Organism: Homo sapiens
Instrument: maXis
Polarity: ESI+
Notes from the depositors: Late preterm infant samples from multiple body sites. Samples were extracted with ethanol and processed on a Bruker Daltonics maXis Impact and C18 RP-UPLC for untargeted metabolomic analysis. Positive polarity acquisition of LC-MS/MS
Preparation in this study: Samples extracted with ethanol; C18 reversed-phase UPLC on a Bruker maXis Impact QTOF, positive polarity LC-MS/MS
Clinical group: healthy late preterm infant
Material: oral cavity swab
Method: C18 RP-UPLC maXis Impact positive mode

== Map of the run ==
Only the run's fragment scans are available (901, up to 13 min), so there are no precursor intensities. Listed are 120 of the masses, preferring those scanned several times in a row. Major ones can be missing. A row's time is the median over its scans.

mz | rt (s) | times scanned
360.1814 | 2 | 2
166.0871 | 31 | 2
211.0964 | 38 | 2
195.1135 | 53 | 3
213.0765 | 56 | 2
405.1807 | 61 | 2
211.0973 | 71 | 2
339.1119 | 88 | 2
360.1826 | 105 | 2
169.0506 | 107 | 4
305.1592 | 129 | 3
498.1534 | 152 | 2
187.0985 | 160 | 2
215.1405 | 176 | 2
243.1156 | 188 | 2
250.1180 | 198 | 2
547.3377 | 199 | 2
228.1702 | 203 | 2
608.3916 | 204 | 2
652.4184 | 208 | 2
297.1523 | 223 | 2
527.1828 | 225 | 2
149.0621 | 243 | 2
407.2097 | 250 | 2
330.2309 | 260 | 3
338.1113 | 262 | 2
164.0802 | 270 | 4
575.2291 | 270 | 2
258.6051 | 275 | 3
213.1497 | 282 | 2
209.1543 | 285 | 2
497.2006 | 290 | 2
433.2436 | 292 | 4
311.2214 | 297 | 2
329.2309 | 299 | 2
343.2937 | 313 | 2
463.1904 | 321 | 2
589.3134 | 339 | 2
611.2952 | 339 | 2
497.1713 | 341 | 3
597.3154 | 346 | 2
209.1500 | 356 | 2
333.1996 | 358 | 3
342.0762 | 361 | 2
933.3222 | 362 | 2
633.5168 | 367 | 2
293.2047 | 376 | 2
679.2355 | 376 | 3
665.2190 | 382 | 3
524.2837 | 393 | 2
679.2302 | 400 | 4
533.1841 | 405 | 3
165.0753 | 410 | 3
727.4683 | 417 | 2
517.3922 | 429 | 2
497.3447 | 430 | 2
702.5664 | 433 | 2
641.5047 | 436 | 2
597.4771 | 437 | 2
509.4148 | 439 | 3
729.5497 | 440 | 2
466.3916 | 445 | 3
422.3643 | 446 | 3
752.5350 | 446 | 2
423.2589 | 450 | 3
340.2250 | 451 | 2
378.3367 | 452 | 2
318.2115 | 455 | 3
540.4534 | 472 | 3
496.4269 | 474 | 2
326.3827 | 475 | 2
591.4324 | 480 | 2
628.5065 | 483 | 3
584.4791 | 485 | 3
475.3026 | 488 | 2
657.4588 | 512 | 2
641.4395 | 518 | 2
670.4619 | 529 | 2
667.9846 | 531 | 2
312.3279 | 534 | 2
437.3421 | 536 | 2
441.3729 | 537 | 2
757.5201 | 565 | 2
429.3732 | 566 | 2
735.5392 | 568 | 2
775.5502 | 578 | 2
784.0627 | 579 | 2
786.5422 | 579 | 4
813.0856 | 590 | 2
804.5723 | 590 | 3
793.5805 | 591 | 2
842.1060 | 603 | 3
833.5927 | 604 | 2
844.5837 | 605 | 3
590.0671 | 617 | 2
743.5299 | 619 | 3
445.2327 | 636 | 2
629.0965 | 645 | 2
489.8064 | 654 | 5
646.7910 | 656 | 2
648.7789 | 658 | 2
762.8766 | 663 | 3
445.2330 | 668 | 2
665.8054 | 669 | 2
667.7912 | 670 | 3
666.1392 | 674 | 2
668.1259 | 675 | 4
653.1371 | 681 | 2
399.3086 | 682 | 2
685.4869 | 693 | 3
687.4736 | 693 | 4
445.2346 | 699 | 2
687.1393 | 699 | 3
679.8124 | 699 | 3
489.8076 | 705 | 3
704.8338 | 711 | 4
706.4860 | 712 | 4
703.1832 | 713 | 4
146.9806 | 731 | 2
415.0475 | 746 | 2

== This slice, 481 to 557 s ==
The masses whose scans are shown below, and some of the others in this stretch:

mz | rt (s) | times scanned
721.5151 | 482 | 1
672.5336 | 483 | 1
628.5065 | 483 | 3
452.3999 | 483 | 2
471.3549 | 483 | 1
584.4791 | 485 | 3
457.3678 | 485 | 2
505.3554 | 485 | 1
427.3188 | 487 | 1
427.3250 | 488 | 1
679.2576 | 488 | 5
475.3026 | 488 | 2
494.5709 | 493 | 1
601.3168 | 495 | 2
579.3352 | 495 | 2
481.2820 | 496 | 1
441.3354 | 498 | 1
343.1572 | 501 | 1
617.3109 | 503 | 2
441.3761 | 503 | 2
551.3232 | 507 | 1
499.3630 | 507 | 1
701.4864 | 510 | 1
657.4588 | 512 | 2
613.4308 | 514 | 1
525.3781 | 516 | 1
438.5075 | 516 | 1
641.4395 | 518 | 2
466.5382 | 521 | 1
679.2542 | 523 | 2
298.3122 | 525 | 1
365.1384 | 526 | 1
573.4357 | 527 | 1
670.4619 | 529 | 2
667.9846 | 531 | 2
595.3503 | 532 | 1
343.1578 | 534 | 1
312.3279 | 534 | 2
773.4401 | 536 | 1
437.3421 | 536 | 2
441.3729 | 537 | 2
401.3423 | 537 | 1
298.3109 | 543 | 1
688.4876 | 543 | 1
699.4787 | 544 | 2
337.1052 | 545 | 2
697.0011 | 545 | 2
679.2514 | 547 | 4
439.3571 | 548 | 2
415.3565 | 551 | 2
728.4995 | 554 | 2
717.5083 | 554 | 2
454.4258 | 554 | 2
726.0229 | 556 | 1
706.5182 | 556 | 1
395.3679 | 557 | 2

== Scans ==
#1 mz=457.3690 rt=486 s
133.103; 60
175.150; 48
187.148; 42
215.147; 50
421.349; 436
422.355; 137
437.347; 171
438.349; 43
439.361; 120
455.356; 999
Precursor ion composition C30H49O3+; no structure assigned.
Peak formulas, by exact mass: 133.103 C10H13+; 175.150 C13H19+; 187.148 C14H19+; 421.349 C30H45O+ loss of 2 H2O; 439.361 C30H47O2+ loss of H2O

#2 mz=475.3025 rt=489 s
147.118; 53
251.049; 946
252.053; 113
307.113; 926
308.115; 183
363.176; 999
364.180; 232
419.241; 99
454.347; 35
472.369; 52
C28H44O4P+; most likely C28H43O4P as [M+H]+. No structure assigned. Likely class: Organic phosphoric acids and derivatives.
Peak formulas, by exact mass: 147.118 C11H15+; 307.113 C16H20O4P+; 363.176 C20H28O4P+; 419.241 C24H36O4P+ loss of C4H8

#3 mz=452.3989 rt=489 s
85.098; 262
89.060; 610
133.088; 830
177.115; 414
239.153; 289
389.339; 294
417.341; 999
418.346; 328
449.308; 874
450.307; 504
Tentative composition C24H54NO6+. A better scan would help confirm this. Some main peaks are unassigned, so the spectrum may be mixed.

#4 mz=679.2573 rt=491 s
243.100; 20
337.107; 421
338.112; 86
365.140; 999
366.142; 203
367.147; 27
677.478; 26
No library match. Formula candidates: C33H43O15+ 0.27; C31H44NaO15+ 0.09; C28H43N2O17+ 0.09.

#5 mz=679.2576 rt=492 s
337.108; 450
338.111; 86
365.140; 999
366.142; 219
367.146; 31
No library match. Formula candidates: C33H43O15+ 0.27; C31H44NaO15+ 0.08.

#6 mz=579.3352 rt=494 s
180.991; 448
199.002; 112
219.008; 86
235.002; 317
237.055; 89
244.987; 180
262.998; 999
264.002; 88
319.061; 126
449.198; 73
Tentative composition C28H52O10P+. A better scan would help confirm this.

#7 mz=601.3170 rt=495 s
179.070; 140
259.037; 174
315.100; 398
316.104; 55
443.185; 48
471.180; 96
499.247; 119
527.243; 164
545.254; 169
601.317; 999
C28H51NaO10P+; most likely C28H51O10P as [M+Na]+. No structure assigned. A better scan would help confirm this.
Peak formulas, by exact mass: 471.180 C20H33NaO9P+; 527.243 C24H41NaO9P+ loss of C4H10O; 545.254 C24H43NaO10P+ loss of C4H8; 601.317 C28H51NaO10P+ (precursor)

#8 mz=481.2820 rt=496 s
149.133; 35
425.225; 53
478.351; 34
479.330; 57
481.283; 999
Tentative composition C32H37N2O2+. A better scan would help confirm this.

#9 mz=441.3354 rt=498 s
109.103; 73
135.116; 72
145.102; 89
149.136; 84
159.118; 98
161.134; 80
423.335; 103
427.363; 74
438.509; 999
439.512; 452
Tentative composition C29H45O3+. A better scan would help confirm this. Some main peaks are unassigned, so the spectrum may be mixed.

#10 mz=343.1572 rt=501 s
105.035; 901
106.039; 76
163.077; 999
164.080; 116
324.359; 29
[M+H]+ of C20H22O5; best candidate, uncertain: Di(propylene glycol) dibenzoate, CC(COCC(C)OC(=O)c1ccccc1)OC(=O)c1ccccc1.
Peak formulas, by exact mass: 105.035 C7H5O+; 163.077 C10H11O2+
Chance of each structure for C20H22O5 [M+H]+: 61% Di(propylene glycol) dibenzoate, CC(COCC(C)OC(=O)c1ccccc1)OC(=O)c1ccccc1; 11% 2-(2-benzoyloxypropoxy)propyl benzoate, CC(COC(=O)c1ccccc1)OCC(C)OC(=O)c1ccccc1; 10% 3-(3-benzoyloxypropoxy)propyl benzoate, O=C(OCCCOCCCOC(=O)c1ccccc1)c1ccccc1; 9% 2-(1-benzoyloxypropan-2-yloxy)propyl benzoate, CC(COC(=O)c1ccccc1)OC(C)COC(=O)c1ccccc1; 9% not listed

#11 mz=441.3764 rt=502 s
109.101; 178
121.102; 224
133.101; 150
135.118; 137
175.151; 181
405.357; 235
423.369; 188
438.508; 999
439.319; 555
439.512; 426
The ion is C30H49O2+. A better scan would help confirm this.

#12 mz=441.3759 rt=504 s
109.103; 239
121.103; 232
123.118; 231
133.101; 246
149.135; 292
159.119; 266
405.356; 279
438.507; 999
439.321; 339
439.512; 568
The ion is C30H49O2+. A better scan would help confirm this.
Peak formulas, by exact mass: 109.103 C8H13+; 121.103 C9H13+; 123.118 C9H15+; 133.101 C10H13+; 149.135 C11H17+; 159.119 C12H15+; 405.356 C30H45+ loss of 2 H2O

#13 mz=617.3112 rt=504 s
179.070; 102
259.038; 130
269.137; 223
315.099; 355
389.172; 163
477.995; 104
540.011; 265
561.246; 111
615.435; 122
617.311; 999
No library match. No confident formula. Neutral losses: C4H8 to 561.246.

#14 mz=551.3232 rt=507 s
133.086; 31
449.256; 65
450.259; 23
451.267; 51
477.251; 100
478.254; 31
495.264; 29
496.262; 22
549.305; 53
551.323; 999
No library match. No confident formula. Neutral losses: C4H8 to 495.264.

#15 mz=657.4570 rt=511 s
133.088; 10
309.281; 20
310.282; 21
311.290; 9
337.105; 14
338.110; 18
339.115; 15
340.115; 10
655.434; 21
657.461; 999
Tentative composition C34H66NaO10+. A better scan would help confirm this.

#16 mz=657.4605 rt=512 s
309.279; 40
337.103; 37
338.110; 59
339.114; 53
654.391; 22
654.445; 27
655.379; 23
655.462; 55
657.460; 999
Tentative composition C34H66NaO10+. A better scan would help confirm this.

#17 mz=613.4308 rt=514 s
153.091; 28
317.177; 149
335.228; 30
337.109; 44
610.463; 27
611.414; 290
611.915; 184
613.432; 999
Tentative composition C32H62NaO9+. Another ion of the same compound would help confirm this.

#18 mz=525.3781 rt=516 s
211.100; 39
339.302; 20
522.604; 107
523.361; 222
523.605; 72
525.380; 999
Tentative composition C28H54NaO7+. A better scan would help confirm this.

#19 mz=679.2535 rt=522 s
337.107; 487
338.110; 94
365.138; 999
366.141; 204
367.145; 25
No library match. Formula candidates: C40H39O10+ 0.12.

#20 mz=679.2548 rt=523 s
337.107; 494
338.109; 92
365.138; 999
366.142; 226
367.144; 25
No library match. Formula candidates: C40H39O10+ 0.18.

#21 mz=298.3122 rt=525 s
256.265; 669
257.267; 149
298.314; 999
C19H40NO+; most likely C19H39NO as [M+H]+. No structure assigned.
Peak formulas, by exact mass: 256.265 C16H34NO+ loss of C3H6; 298.314 C19H40NO+ (precursor)

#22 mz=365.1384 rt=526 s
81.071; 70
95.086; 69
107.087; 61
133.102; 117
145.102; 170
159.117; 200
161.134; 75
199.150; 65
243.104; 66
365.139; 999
Tentative composition C22H21O5+.
Peak formulas, by exact mass: 81.071 C6H9+; 95.086 C7H11+; 107.087 C8H11+; 133.102 C10H13+; 145.102 C11H13+; 159.117 C12H15+; 243.104 C15H15O3+; 365.139 C22H21O5+ (precursor)

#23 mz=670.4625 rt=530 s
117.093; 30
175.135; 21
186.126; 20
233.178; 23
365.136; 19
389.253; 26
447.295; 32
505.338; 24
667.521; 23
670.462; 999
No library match. No confident formula. Small ions: 117.093 C6H13O2+.

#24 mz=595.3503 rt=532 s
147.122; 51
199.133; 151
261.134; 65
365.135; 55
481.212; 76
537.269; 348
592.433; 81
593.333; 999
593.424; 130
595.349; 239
Tentative composition C30H52NaO10+.

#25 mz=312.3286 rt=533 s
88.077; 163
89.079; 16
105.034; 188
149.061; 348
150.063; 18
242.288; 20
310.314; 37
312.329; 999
The ion is C20H42NO+. A better scan would help confirm this.

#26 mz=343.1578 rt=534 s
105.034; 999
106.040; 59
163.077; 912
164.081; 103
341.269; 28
[M+H]+ of C20H22O5; best candidate, uncertain: Di(propylene glycol) dibenzoate, CC(COCC(C)OC(=O)c1ccccc1)OC(=O)c1ccccc1.
Peak formulas, by exact mass: 105.034 C7H5O+; 163.077 C10H11O2+
Chance of each structure for C20H22O5 [M+H]+: 61% Di(propylene glycol) dibenzoate, CC(COCC(C)OC(=O)c1ccccc1)OC(=O)c1ccccc1; 11% 2-(2-benzoyloxypropoxy)propyl benzoate, CC(COC(=O)c1ccccc1)OCC(C)OC(=O)c1ccccc1; 10% 3-(3-benzoyloxypropoxy)propyl benzoate, O=C(OCCCOCCCOC(=O)c1ccccc1)c1ccccc1; 9% 2-(1-benzoyloxypropan-2-yloxy)propyl benzoate, CC(COC(=O)c1ccccc1)OC(C)COC(=O)c1ccccc1; 9% not listed

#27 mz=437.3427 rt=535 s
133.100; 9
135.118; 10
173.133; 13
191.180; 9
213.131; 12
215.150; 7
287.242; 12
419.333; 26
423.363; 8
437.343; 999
Tentative composition C30H45O2+.
Peak formulas, by exact mass: 133.100 C10H13+; 135.118 C10H15+; 173.133 C13H17+; 191.180 C14H23+; 213.131 C15H17O+; 419.333 C30H43O+ loss of H2O; 437.343 C30H45O2+ (precursor)

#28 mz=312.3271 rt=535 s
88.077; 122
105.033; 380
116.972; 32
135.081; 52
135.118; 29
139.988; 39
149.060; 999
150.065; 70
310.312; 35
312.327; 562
The ion is C20H42NO+. A better scan would help confirm this.

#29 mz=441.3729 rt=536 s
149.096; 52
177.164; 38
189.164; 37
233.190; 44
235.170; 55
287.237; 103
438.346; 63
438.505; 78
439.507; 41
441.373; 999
Likely 11-oxo-alpha-amyrin, CC1CCC2(C)CCC3(C)C(=CC(=O)C4C5(C)CCC(O)C(C)(C)C5CCC43C)C2C1C (C30H48O2, [M+H]+). Likely class: Prenol lipids.
Peak formulas, by exact mass: 149.096 C10H13O+; 177.164 C13H21+; 189.164 C14H21+; 233.190 C16H25O+; 235.170 C15H23O2+; 287.237 C20H31O+; 441.373 C30H49O2+ (precursor)
Chance of each structure for C30H48O2 [M+H]+: 71% 11-oxo-alpha-amyrin, CC1CCC2(C)CCC3(C)C(=CC(=O)C4C5(C)CCC(O)C(C)(C)C5CCC43C)C2C1C; 16% 11-oxo-beta-amyrin, CC1(C)CCC2(C)CCC3(C)C(=CC(=O)C4C5(C)CCC(O)C(C)(C)C5CCC43C)C2C1; 13% not listed

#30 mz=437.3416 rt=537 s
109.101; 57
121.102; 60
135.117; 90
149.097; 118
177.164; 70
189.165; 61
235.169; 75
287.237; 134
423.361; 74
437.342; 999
The ion is C30H45O2+. A better scan would help confirm this.
Peak formulas, by exact mass: 109.101 C8H13+; 121.102 C9H13+; 135.117 C10H15+; 149.097 C10H13O+; 177.164 C13H21+; 189.165 C14H21+; 235.169 C15H23O2+; 287.237 C20H31O+; 437.342 C30H45O2+ (precursor)
Chance of each structure for C30H44O2 [M+H]+: 8% CC1CCC2(C)CCC3(C)C(=CC(=O)C4C5(C)C=CC(=O)C(C)(C)C5CCC43C)C2C1C (in silico); 5% CC1(C)CCC2(C)CCC3(C)C(=CC(=O)C4C5(C)C=CC(=O)C(C)(C)C5CCC43C)C2C1 (in silico); 87% not listed

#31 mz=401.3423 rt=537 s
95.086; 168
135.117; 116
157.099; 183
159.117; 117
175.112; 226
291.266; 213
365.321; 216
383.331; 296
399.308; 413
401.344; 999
The ion is C27H45O2+. Likely class: Steroids and steroid derivatives.
Peak formulas, by exact mass: 95.086 C7H11+; 135.117 C10H15+; 159.117 C12H15+; 175.112 C12H15O+; 291.266 C20H35O+; 365.321 C27H41+ loss of 2 H2O; 383.331 C27H43O+ loss of H2O; 401.344 C27H45O2+ (precursor)
Chance of each structure for C27H44O2 [M+H]+: 25% alfacalcidol, C=C1C(=CC=C2CCCC3(C)C2CCC3C(C)CCCC(C)C)CC(O)CC1O; 15% 7-Oxocholesterol, CC(C)CCCC(C)C1CCC2C3C(=O)C=C4CC(O)CCC4(C)C3CCC12C; 5% CC(C)CCCC(C)C1CCC2C3CC=C4CC(O)CC(=O)C4(C)C3CCC12C; 55% not listed

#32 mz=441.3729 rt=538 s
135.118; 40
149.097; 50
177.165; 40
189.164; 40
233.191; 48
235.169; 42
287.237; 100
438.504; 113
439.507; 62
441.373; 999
The ion is C30H49O2+. Likely class: Prenol lipids.
Peak formulas, by exact mass: 135.118 C10H15+; 149.097 C10H13O+; 177.165 C13H21+; 189.164 C14H21+; 233.191 C16H25O+; 235.169 C15H23O2+; 287.237 C20H31O+; 441.373 C30H49O2+ (precursor)

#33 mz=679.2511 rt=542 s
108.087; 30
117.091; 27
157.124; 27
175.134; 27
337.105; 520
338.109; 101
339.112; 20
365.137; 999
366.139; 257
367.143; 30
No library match. Formula candidates: C40H39O10+ 0.11.

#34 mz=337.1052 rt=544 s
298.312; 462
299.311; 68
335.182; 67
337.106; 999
Tentative composition C18H18NaO5+. A better scan would help confirm this.

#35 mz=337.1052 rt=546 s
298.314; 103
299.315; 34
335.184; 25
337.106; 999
Tentative composition C18H18NaO5+. A better scan would help confirm this.

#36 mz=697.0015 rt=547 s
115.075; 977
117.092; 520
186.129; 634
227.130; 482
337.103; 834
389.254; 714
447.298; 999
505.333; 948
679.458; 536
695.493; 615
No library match. No confident formula.

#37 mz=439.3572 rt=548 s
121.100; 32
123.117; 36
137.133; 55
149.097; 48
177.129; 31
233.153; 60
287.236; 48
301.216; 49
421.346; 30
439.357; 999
The ion is C30H47O2+. A better scan would help confirm this.
Peak formulas, by exact mass: 121.100 C9H13+; 123.117 C9H15+; 137.133 C10H17+; 149.097 C10H13O+; 177.129 C12H17O+; 233.153 C15H21O2+; 287.236 C20H31O+; 301.216 C20H29O2+; 421.346 C30H45O+ loss of H2O; 439.357 C30H47O2+ (precursor)

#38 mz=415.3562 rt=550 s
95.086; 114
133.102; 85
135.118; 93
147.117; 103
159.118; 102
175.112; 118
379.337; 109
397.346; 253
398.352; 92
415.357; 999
C28H47O2+; most likely C28H46O2 as [M+H]+. No structure assigned. Likely class: Steroids and steroid derivatives.
Peak formulas, by exact mass: 95.086 C7H11+; 133.102 C10H13+; 135.118 C10H15+; 147.117 C11H15+; 159.118 C12H15+; 175.112 C12H15O+; 379.337 C28H43+ loss of 2 H2O; 397.346 C28H45O+ loss of H2O; 415.357 C28H47O2+ (precursor)
Chance of each structure for C28H46O2 [M+H]+: 24% 7-Ketocampesterol, CC(C)C(C)CCC(C)C1CCC2C3C(=O)C=C4CC(O)CCC4(C)C3CCC12C; 13% CCC(CCCC1CCC2C3C(=O)C=C4CC(O)CCC4(C)C3CCC12C)C(C)C; 8% CC(CCCC(C)(C)C)C1CCC2C3C(=O)C=C4CC(O)CCC4(C)C3CCC12C; 5% CC(C)C(C)CCC(C)C1CCC2C3C(=O)C(=O)C4CCCCC4(C)C3CCC12C; 50% not listed

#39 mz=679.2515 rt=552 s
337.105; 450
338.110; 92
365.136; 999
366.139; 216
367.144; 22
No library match. Formula candidates: C40H39O10+ 0.12.

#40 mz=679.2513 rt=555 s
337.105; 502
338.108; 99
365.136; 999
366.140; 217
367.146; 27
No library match. Formula candidates: C40H39O10+ 0.12.

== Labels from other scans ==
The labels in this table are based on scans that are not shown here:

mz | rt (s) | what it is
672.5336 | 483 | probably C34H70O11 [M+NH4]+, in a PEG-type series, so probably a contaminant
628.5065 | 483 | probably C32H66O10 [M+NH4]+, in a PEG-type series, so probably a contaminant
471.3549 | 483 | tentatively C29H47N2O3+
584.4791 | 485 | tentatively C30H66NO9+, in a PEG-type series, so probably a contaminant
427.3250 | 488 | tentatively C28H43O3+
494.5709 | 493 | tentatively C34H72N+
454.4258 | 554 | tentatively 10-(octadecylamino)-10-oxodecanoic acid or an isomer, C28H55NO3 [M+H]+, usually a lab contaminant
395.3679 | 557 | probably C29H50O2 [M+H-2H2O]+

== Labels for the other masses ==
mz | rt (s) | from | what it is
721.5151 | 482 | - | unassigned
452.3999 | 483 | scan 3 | tentatively C24H54NO6+ (the spectrum may be mixed), in a PEG-type series, so probably a contaminant
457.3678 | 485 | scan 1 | C30H49O3+
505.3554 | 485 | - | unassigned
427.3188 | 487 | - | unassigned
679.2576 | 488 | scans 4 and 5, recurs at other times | unassigned (perhaps background, or a peak's tail)
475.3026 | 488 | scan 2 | probably C28H43O4P [M+H]+
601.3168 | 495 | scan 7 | probably C28H51O10P [M+Na]+
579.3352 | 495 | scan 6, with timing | probably [M+H]+ of the molecule that gives 601.3168 (C28H51O10P)
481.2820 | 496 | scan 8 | tentatively C32H37N2O2+
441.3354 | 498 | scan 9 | tentatively C29H45O3+ (the spectrum may be mixed)
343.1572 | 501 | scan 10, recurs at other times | tentatively Di(propylene glycol) dibenzoate, C20H22O5 [M+H]+, usually a lab contaminant (perhaps background, or a peak's tail)
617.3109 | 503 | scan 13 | unassigned
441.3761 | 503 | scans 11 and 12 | probably C30H49O2+
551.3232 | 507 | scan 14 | unassigned
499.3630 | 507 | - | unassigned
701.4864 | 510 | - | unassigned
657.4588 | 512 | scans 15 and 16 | tentatively C34H66NaO10+
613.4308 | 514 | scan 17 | tentatively C32H62NaO9+
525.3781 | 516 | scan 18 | tentatively C28H54NaO7+
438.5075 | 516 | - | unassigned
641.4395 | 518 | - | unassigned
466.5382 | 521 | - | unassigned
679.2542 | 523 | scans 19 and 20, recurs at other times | unassigned (perhaps background, or a peak's tail)
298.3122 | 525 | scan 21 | probably C19H39NO [M+H]+
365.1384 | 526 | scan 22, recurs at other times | tentatively C22H21O5+ (perhaps background, or a peak's tail)
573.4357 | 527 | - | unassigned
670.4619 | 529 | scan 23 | unassigned
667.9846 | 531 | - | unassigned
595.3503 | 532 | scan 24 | tentatively C30H52NaO10+
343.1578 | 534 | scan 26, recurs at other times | tentatively Di(propylene glycol) dibenzoate, C20H22O5 [M+H]+, usually a lab contaminant (perhaps background, or a peak's tail)
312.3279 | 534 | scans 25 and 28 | probably C20H42NO+
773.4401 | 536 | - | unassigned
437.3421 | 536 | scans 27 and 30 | tentatively C30H45O2+
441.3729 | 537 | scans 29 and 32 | likely 11-oxo-alpha-amyrin, C30H48O2 [M+H]+
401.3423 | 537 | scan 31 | C27H45O2+
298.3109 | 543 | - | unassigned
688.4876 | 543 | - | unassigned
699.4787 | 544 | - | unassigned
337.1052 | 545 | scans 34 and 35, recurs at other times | tentatively C18H18NaO5+ (perhaps background, or a peak's tail)
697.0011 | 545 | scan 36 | unassigned
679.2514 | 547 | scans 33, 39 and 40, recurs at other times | unassigned (perhaps background, or a peak's tail)
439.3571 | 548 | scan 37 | probably C30H47O2+
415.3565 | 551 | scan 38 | probably C28H46O2 [M+H]+
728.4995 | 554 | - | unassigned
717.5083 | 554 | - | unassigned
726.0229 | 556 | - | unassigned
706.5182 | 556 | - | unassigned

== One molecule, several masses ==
- At 495 s, 2 masses probably come from one molecule, C28H51O10P: 601.3168 [M+Na]+ and 579.3352 [M+H]+.